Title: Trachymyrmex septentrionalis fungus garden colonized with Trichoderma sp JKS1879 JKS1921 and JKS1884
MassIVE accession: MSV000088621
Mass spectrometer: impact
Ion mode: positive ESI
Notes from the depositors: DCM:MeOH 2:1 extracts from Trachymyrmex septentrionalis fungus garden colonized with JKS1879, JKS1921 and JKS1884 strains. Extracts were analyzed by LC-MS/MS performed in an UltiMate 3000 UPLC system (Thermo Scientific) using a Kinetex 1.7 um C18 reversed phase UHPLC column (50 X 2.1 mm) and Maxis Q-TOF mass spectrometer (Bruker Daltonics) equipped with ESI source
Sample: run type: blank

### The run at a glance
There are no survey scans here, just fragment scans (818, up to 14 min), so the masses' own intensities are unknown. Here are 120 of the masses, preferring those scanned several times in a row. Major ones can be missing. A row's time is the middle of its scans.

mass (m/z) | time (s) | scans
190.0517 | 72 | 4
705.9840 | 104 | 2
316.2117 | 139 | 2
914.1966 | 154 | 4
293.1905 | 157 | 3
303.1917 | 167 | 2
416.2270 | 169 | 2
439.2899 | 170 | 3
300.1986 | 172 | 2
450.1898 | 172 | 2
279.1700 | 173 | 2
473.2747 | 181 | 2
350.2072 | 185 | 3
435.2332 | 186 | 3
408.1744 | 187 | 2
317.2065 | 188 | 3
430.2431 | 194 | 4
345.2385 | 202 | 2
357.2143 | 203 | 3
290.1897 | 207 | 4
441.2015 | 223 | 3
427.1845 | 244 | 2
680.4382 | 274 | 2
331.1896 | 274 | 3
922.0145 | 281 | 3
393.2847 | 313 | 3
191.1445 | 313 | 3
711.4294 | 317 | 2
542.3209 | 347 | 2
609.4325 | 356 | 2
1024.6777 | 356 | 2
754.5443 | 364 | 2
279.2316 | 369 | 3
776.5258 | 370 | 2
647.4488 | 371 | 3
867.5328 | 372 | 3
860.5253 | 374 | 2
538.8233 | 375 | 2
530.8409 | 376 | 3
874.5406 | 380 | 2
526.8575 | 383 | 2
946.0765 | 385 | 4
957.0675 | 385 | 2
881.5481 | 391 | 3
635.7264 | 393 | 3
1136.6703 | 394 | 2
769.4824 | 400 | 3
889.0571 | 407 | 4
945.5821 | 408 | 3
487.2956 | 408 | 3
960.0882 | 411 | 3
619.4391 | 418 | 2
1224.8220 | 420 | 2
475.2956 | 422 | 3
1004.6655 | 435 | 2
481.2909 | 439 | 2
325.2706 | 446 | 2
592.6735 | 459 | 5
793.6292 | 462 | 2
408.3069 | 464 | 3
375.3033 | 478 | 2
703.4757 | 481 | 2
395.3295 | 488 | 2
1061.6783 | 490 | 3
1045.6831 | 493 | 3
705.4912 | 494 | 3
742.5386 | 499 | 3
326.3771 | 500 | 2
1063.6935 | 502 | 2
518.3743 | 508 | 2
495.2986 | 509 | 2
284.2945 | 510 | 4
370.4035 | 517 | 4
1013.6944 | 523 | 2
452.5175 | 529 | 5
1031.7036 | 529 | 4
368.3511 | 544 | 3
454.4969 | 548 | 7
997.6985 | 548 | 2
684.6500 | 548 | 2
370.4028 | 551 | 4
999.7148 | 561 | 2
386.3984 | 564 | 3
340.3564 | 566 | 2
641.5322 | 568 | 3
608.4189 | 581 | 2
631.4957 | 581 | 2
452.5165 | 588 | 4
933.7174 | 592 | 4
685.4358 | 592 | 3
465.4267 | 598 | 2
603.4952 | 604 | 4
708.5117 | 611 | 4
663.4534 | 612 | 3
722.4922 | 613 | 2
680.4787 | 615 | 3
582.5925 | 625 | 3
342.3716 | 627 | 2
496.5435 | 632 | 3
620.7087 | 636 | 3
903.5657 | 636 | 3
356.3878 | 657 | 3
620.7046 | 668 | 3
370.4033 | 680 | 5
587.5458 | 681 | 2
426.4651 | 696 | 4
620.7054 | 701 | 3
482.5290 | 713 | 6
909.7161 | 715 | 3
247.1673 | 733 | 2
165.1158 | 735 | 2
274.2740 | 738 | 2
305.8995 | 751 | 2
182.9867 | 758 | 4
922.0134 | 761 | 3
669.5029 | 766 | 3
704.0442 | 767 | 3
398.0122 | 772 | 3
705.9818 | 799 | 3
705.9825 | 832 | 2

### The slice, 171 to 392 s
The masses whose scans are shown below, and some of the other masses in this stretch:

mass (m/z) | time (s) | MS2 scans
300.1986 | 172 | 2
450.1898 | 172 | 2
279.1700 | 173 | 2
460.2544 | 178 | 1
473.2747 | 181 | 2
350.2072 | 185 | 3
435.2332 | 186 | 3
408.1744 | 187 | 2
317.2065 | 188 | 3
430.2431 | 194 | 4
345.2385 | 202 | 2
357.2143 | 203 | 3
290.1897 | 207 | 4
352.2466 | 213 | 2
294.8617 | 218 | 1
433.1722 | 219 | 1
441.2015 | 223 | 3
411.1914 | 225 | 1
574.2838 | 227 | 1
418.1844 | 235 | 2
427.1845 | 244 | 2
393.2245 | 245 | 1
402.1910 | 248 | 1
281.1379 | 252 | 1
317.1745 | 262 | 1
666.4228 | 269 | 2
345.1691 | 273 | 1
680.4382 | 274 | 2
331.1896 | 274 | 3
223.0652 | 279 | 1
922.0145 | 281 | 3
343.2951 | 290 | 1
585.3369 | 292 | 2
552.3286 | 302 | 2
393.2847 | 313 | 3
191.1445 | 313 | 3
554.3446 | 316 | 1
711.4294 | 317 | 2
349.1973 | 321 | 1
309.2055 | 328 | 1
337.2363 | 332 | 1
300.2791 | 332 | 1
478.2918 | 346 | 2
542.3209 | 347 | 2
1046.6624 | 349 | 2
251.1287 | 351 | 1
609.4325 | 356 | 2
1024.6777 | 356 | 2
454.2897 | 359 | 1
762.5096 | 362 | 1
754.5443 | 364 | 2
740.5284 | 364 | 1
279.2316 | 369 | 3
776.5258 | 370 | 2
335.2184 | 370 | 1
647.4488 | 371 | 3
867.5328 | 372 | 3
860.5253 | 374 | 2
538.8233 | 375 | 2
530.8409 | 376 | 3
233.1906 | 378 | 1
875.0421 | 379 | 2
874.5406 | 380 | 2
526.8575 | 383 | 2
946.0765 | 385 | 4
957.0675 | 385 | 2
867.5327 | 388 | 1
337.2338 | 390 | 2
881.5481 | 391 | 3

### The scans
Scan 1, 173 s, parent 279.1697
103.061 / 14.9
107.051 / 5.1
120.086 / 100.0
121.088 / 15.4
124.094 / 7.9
Ion C15H23N2O3+, likely [M+H]+ of C15H22N2O3; structure open. Much of the strong signal is not assigned to this ion.

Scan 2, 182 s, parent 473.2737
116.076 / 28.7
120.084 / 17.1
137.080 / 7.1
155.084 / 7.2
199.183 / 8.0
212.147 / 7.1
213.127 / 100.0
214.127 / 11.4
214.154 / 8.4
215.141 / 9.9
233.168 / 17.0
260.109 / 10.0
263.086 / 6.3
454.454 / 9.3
Best ion formula, uncertain: C25H37N4O5+. This scan alone may not settle the call.
Peak formulas, by exact mass:
155.084 C7H11N2O2+
199.183 C11H23N2O+
213.127 C13H15N3+•
215.141 C10H19N2O3+
260.109 C18H14NO+
Structure candidates for C25H36N4O5 [M+H]+, most likely first:
Ile-Phe-Pro-Pro, CCC(C)C(N)C(=O)NC(Cc1ccccc1)C(=O)N1CCCC1C(=O)N1CCCC1C(=O)O 0.12
CC(C)CC(NC(=O)C(N)Cc1ccccc1)C(=O)N1CCCC1C(=O)N1CCCC1C(=O)O (in silico) 0.03
not listed 0.85

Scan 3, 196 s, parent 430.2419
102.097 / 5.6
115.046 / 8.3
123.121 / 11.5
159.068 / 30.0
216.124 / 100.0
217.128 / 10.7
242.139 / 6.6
[M+H]+ of C21H35NO8, probably COC(=O)CCC(=O)OCCN1C(C)(C)CC(OC(=O)CCC(=O)OC)CC1(C)C. Class: Carboxylic acids and derivatives.
Peak formulas, by exact mass:
159.068 C10H9NO+•
216.124 C10H18NO4+
242.139 C12H20NO4+ (loss of C9H16O4)
Structure candidates for C21H35NO8 [M+H]+, most likely first:
COC(=O)CCC(=O)OCCN1C(C)(C)CC(OC(=O)CCC(=O)OC)CC1(C)C 0.77
not listed 0.23

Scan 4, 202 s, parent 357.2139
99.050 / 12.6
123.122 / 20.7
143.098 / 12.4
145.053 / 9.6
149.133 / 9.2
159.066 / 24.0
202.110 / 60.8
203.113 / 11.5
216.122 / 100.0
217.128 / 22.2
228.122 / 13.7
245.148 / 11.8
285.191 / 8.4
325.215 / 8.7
Low-mass fragments fit 149.133 C11H17+.

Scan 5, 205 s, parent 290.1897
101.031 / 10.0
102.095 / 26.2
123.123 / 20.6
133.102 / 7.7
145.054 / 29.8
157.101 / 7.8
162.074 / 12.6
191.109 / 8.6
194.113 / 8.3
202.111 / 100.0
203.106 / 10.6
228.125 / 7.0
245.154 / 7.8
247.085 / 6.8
Low-mass fragments fit 133.102 C10H13+.

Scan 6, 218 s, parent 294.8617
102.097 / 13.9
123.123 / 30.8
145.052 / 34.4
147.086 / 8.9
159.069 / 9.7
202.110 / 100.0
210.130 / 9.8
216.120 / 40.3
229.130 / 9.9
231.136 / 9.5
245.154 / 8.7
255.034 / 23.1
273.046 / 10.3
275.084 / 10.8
No confident match or formula.

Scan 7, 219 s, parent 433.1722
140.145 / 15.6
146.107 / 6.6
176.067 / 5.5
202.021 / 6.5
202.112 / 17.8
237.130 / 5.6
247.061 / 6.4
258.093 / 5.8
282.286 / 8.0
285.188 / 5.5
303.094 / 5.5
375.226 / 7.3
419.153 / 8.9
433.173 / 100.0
Low-mass fragments fit 140.145 C9H18N+.

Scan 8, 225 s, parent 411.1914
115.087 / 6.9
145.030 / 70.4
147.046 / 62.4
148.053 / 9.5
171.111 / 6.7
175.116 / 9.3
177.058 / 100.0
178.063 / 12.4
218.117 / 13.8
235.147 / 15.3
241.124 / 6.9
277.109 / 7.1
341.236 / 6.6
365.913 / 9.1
Ion C23H27N2O5+, likely [M+H]+ of C23H26N2O5; structure open. Class: Cinnamic acids and derivatives.
Peak formulas, by exact mass:
115.087 C5H11N2O+
145.030 C9H5O2+
147.046 C9H7O2+
177.058 C13H7N+•
218.117 C13H16NO2+ (loss of C10H11NO3)
235.147 C13H19N2O2+ (loss of C10H8O3)
241.124 C16H17O2+ (loss of C7H10N2O3)
277.109 C15H17O5+ (loss of C8H10N2)
Structure candidates for C23H26N2O5 [M+H]+, most likely first:
COc1cc(C=CC(=O)NCCCCNC(=O)C=Cc2ccc(O)cc2)ccc1O 0.38
not listed 0.62

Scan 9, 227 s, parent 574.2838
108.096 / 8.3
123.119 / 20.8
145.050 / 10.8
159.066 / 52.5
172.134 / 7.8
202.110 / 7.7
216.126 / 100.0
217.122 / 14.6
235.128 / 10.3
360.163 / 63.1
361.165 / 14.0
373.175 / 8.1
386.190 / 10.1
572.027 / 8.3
Best ion formula, uncertain: C27H44NO12+. This scan alone may not settle the call.
Peak formulas, by exact mass:
145.050 C6H9O4+
159.066 C7H11O4+
172.134 C9H18NO2+
216.126 C10H18NO4+

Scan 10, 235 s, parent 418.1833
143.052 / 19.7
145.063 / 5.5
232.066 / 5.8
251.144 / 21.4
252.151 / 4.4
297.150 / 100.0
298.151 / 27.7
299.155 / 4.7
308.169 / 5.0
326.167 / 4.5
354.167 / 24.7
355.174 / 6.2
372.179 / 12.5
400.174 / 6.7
Best ion formula, uncertain: C22H28NO7+. This scan alone may not settle the call.
Peak formulas, by exact mass:
251.144 C18H19O+ (loss of C4H9NO6)
297.150 C19H21O3+ (loss of C3H7NO4)
354.167 C18H26O7+•

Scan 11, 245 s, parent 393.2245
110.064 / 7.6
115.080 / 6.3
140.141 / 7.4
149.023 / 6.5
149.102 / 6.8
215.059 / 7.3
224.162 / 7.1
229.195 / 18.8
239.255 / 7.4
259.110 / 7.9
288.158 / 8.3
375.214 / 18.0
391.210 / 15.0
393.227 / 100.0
Best ion formula, uncertain: C20H34NaO6+.

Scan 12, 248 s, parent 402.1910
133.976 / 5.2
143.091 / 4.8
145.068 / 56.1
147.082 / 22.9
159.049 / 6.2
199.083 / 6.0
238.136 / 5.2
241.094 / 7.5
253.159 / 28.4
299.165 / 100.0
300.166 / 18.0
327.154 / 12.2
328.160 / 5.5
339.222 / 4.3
Best ion formula, uncertain: C22H28NO6+. This scan alone may not settle the call.
Peak formulas, by exact mass:
147.082 C10H11O+
253.159 C18H21O+ (loss of C4H7NO5)
299.165 C19H23O3+ (loss of C3H5NO3)

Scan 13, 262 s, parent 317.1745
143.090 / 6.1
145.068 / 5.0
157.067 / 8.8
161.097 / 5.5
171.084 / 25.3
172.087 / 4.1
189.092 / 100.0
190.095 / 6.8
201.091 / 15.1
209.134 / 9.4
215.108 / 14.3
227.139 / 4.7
Ion C19H25O4+, likely [M+H]+ of C19H24O4; structure open. This scan alone may not settle the call.
Peak formulas, by exact mass:
157.067 C11H9O+ (loss of C8H16O3)
161.097 C11H13O+ (loss of C8H12O3)
189.092 C12H13O2+ (loss of C7H12O2)
201.091 C13H13O2+ (loss of C6H12O2)
209.134 C16H17+ (loss of C3H8O4)
215.108 C14H15O2+ (loss of C5H10O2)

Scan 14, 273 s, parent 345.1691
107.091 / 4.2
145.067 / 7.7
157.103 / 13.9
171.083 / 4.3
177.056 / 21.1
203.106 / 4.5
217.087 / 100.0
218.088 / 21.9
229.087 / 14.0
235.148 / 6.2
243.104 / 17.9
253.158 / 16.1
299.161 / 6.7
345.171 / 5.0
Ion C20H25O5+, likely [M+H]+ of C20H24O5; structure open. Class: Prenol lipids. This scan alone may not settle the call.
Peak formulas, by exact mass:
157.103 C12H13+ (loss of C8H12O5)
177.056 C10H9O3+ (loss of C10H16O2)
217.087 C13H13O3+ (loss of C7H12O2)
229.087 C14H13O3+ (loss of C6H12O2)
235.148 C18H19+ (loss of C2H6O5)
243.104 C15H15O3+ (loss of C5H10O2)
345.171 C20H25O5+ (precursor)
Structure candidates for C20H24O5 [M+H]+, most likely first:
CC(C(=O)O)c1ccc2c(c1)C(=O)CC1C(C)(C(=O)O)CCCC21C (in silico) 0.12
CC1(C(=O)O)CCCC2(C)C3=C(CCC12)C(=O)C1=C(CC3)C(=O)OC1 0.05
not listed 0.83

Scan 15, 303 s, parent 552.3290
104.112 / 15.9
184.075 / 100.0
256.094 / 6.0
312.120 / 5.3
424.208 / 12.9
A weak lead: LPC 18:2;O2, C26H50NO9P, [M+H]+.
Peak formulas, by exact mass:
184.075 C5H15NO4P+
256.094 C8H19NO6P+
312.120 C11H23NO7P+

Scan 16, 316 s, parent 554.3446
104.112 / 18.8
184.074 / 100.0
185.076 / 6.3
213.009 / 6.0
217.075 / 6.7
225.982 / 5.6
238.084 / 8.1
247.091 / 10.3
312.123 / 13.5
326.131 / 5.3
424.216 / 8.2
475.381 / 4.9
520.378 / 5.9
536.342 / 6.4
A weak lead: PC 18:0;O, C26H52NO9P, [M+H]+.
Peak formulas, by exact mass:
184.074 C5H15NO4P+
238.084 C8H17NO5P+
312.123 C11H23NO7P+

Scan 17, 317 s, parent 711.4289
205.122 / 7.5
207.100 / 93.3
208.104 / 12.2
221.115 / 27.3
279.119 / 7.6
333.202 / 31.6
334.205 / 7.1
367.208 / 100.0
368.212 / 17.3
Best ion formula, uncertain: C36H64NaO12+.
Peak formulas, by exact mass:
207.100 C10H16NaO3+
221.115 C11H18NaO3+
279.119 C22H15+

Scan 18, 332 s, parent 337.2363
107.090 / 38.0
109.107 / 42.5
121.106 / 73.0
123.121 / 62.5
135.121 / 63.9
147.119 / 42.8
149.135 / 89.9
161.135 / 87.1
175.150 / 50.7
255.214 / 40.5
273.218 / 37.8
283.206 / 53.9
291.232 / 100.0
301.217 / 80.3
Neutral losses: 2 H2O to 301.217, CH2O2 to 291.232, 3 H2O to 283.206.

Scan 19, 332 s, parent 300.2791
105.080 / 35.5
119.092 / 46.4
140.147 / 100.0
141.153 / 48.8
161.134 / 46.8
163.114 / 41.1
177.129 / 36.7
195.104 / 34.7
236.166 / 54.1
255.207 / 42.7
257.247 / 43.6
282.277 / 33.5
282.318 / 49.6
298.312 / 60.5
Not annotated.

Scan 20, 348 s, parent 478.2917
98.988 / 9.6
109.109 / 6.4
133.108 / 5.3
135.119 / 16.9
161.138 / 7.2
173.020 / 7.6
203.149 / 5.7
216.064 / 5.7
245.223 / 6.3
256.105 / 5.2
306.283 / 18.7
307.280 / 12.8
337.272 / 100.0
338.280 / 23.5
Composition C23H45NO7P+; not identified further.

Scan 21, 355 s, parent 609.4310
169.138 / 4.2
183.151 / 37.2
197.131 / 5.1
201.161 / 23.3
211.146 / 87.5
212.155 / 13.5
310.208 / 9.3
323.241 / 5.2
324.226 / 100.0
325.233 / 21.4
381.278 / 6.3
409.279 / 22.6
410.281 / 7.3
Ion C31H57N6O6+, likely [M+H]+ of C31H56N6O6; structure open.
Peak formulas, by exact mass:
183.151 C10H19N2O+
197.131 C10H17N2O2+
201.161 C10H21N2O2+
211.146 C11H19N2O2+
323.241 C12H31N6O4+
324.226 C12H30N5O5+
381.278 C21H37N2O4+
409.279 C16H37N6O6+
Structure candidates for C31H56N6O6 [M+H]+, most likely first:
CCC(C)C(NC(=O)C1CCCN1)C(=O)NC(CC(C)C)C(=O)NC(C)(C)C(=O)N1CCCC1C(=O)NC(CO)C(C)C 0.12
not listed 0.88

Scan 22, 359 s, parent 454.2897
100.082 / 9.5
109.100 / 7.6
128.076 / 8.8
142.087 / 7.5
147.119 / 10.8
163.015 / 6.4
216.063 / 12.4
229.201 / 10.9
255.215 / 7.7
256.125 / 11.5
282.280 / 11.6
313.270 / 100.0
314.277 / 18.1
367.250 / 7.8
Composition C21H45NO7P+; not identified further. This scan alone may not settle the call.

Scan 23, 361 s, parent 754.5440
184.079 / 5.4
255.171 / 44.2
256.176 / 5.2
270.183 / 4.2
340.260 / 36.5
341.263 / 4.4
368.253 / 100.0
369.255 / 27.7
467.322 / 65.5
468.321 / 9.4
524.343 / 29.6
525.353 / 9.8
Tentatively Hypocrin NPDG C, CCCCCCCC(=O)NC(C)(C)C(=O)NCC(=O)NC(CC(C)C)C(=O)NC(C)(C)C(=O)NCC(=O)NC(C(=O)NC(CO)CC(C)C)C(C)CC or a related isomer (C38H71N7O8, [M+H]+).
Peak formulas, by exact mass:
255.171 C13H23N2O3+
270.183 C13H24N3O3+
368.253 C14H34N5O6+
468.321 C23H42N5O5+
524.343 C21H46N7O8+

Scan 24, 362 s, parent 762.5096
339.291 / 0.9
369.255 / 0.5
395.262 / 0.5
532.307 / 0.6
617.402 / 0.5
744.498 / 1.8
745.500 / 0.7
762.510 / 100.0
Tentatively Hypocrin NPDG A, CCCCCCCC(=O)NC(C)(C)C(=O)NCC(=O)NC(C(=O)NC(C)(C)C(=O)NCC(=O)NC(C(=O)NC(CO)CC(C)C)C(C)CC)C(C)C or a related isomer (C37H69N7O8, [M+Na]+). Class: Polypeptides. This ion alone may not settle the call.
Peak formulas, by exact mass:
532.307 C20H43N7NaO8+
744.498 C37H67N7NaO7+ (loss of H2O)
762.510 C37H69N7NaO8+ (precursor)

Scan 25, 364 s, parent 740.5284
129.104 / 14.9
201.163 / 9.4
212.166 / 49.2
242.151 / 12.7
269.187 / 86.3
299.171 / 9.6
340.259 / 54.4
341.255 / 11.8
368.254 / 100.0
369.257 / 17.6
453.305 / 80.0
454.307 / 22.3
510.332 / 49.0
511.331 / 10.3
Comes out with scan 24, and the two masses fit one molecule, C37H69N7O8, as [M+Na]+ there and [M+H]+ here. Tentatively Hypocrin NPDG A, CCCCCCCC(=O)NC(C)(C)C(=O)NCC(=O)NC(C(=O)NC(C)(C)C(=O)NCC(=O)NC(C(=O)NC(CO)CC(C)C)C(C)CC)C(C)C or a related isomer (C37H69N7O8, [M+H]+). Class: Polypeptides.
Peak formulas, by exact mass:
212.166 C12H22NO2+
242.151 C11H20N3O3+
269.187 C14H25N2O3+
341.255 C17H33N4O3+
453.305 C18H41N6O7+
510.332 C25H44N5O6+
Structure candidates for C37H69N7O8 [M+H]+, most likely first:
Hypocrin NPDG A, CCCCCCCC(=O)NC(C)(C)C(=O)NCC(=O)NC(C(=O)NC(C)(C)C(=O)NCC(=O)NC(C(=O)NC(CO)CC(C)C)C(C)CC)C(C)C 0.33
not listed 0.67

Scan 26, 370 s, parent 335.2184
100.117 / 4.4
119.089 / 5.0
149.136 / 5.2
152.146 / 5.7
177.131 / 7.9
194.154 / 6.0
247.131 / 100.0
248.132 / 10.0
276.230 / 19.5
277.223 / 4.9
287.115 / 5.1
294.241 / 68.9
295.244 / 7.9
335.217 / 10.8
A weak lead: FA 18:2;O2, C18H32O4, [M+Na]+.
Peak formulas, by exact mass:
247.131 C13H20NaO3+ (loss of C5H12O)

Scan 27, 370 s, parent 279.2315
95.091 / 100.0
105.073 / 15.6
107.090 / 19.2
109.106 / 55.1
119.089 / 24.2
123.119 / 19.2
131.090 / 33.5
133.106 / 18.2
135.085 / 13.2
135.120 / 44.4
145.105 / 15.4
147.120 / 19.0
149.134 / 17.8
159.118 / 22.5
Composition C18H31O2+; not identified further. This scan alone may not settle the call. Much of the strong signal is not assigned to this ion.

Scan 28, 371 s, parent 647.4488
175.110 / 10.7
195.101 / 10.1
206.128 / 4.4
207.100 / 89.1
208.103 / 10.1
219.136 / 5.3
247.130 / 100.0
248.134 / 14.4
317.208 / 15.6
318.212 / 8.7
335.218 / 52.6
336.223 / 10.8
Comes out with scan 26, and together they fit one molecule, C18H32O4, as [M+Na]+ there and [2M+Na]+ here. That would make the ion C36H64NaO8+.
Peak formulas, by exact mass:
175.110 C10H16NaO+
195.101 C9H16NaO3+
207.100 C10H16NaO3+
219.136 C12H20NaO2+
247.130 C13H20NaO3+

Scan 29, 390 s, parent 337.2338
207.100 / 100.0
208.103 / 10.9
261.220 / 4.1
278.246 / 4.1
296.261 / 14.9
Tentatively Dibutyl sebacate, CCCCOC(=O)CCCCCCCCC(=O)OCCCC (C18H34O4, [M+Na]+). This scan alone may not settle the call.
Peak formulas, by exact mass:
207.100 C10H16NaO3+ (loss of C8H18O)
261.220 C16H30NaO+ (loss of C2H4O3)
Structure candidates for C18H34O4 [M+Na]+, most likely first:
Dibutyl sebacate, CCCCOC(=O)CCCCCCCCC(=O)OCCCC 0.54
not listed 0.46

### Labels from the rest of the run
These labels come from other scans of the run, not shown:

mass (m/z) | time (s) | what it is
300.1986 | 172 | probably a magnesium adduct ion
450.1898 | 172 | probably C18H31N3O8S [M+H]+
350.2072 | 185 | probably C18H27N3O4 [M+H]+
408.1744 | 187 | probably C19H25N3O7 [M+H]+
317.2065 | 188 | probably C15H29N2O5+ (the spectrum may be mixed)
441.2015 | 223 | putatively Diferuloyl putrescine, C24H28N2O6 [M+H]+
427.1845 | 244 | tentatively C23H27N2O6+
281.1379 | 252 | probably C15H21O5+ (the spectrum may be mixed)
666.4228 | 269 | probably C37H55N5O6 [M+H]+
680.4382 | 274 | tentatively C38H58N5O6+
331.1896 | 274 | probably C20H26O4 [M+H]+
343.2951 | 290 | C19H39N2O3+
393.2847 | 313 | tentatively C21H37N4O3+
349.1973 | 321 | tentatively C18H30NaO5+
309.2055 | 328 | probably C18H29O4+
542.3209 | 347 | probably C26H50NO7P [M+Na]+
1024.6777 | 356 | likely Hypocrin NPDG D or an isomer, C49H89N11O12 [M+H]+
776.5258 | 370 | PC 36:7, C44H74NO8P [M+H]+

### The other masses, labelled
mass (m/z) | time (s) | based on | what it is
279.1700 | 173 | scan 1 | probably C15H22N2O3 [M+H]+ (the spectrum may be mixed)
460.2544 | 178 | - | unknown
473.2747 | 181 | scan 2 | tentatively C25H37N4O5+
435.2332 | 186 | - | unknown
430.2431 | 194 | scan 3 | likely COC(=O)CCC(=O)OCCN1C(C)(C)CC(OC(=O)CCC(=O)OC)CC1(C)C, C21H35NO8 [M+H]+, usually a lab contaminant
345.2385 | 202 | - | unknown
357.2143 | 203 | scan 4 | unknown
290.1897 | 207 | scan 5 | unknown
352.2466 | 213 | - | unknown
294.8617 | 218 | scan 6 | unknown
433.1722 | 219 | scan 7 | unknown
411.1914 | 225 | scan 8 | probably C23H26N2O5 [M+H]+
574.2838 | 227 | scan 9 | tentatively C27H44NO12+
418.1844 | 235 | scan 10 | tentatively C22H28NO7+
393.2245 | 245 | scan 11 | tentatively C20H34NaO6+
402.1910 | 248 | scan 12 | tentatively C22H28NO6+
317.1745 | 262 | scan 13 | probably C19H24O4 [M+H]+
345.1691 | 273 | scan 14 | probably C20H24O5 [M+H]+
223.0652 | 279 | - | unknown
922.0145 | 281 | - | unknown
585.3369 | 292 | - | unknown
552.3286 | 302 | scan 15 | tentatively LPC 18:2;O2, C26H50NO9P [M+H]+
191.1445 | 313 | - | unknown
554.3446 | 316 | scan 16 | tentatively PC 18:0;O, C26H52NO9P [M+H]+
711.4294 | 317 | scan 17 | tentatively C36H64NaO12+
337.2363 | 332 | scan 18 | unknown
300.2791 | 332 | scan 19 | unknown
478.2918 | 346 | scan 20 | probably C23H45NO7P+
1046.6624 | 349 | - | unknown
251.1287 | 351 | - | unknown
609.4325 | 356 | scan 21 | probably C31H56N6O6 [M+H]+
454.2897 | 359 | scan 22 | probably C21H45NO7P+
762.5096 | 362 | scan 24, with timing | probably [M+Na]+ of the molecule that gives 740.5284 (tentatively Hypocrin NPDG A or an isomer)
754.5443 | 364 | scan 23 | tentatively Hypocrin NPDG C or an isomer, C38H71N7O8 [M+H]+
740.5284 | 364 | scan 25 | tentatively Hypocrin NPDG A or an isomer, C37H69N7O8 [M+H]+
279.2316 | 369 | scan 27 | probably C18H31O2+ (the spectrum may be mixed)
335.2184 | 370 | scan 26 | tentatively FA 18:2;O2, C18H32O4 [M+Na]+
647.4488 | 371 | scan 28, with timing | probably [2M+Na]+ of the molecule that gives 335.2184 (tentatively FA 18:2;O2)
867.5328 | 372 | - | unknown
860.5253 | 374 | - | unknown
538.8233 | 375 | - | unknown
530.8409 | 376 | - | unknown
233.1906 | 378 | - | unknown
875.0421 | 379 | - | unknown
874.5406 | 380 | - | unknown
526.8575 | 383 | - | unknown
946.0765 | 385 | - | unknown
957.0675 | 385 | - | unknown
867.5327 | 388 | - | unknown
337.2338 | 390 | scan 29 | tentatively Dibutyl sebacate, C18H34O4 [M+Na]+, usually a lab contaminant
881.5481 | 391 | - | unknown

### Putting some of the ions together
- At 364 s, 2 masses probably come from one molecule, tentatively Hypocrin NPDG A or an isomer (C37H69N7O8): 740.5284 [M+H]+ and 762.5096 [M+Na]+.
- At 370 s, 2 masses probably come from one molecule, tentatively FA 18:2;O2 (C18H32O4): 335.2184 [M+Na]+ and 647.4488 [2M+Na]+.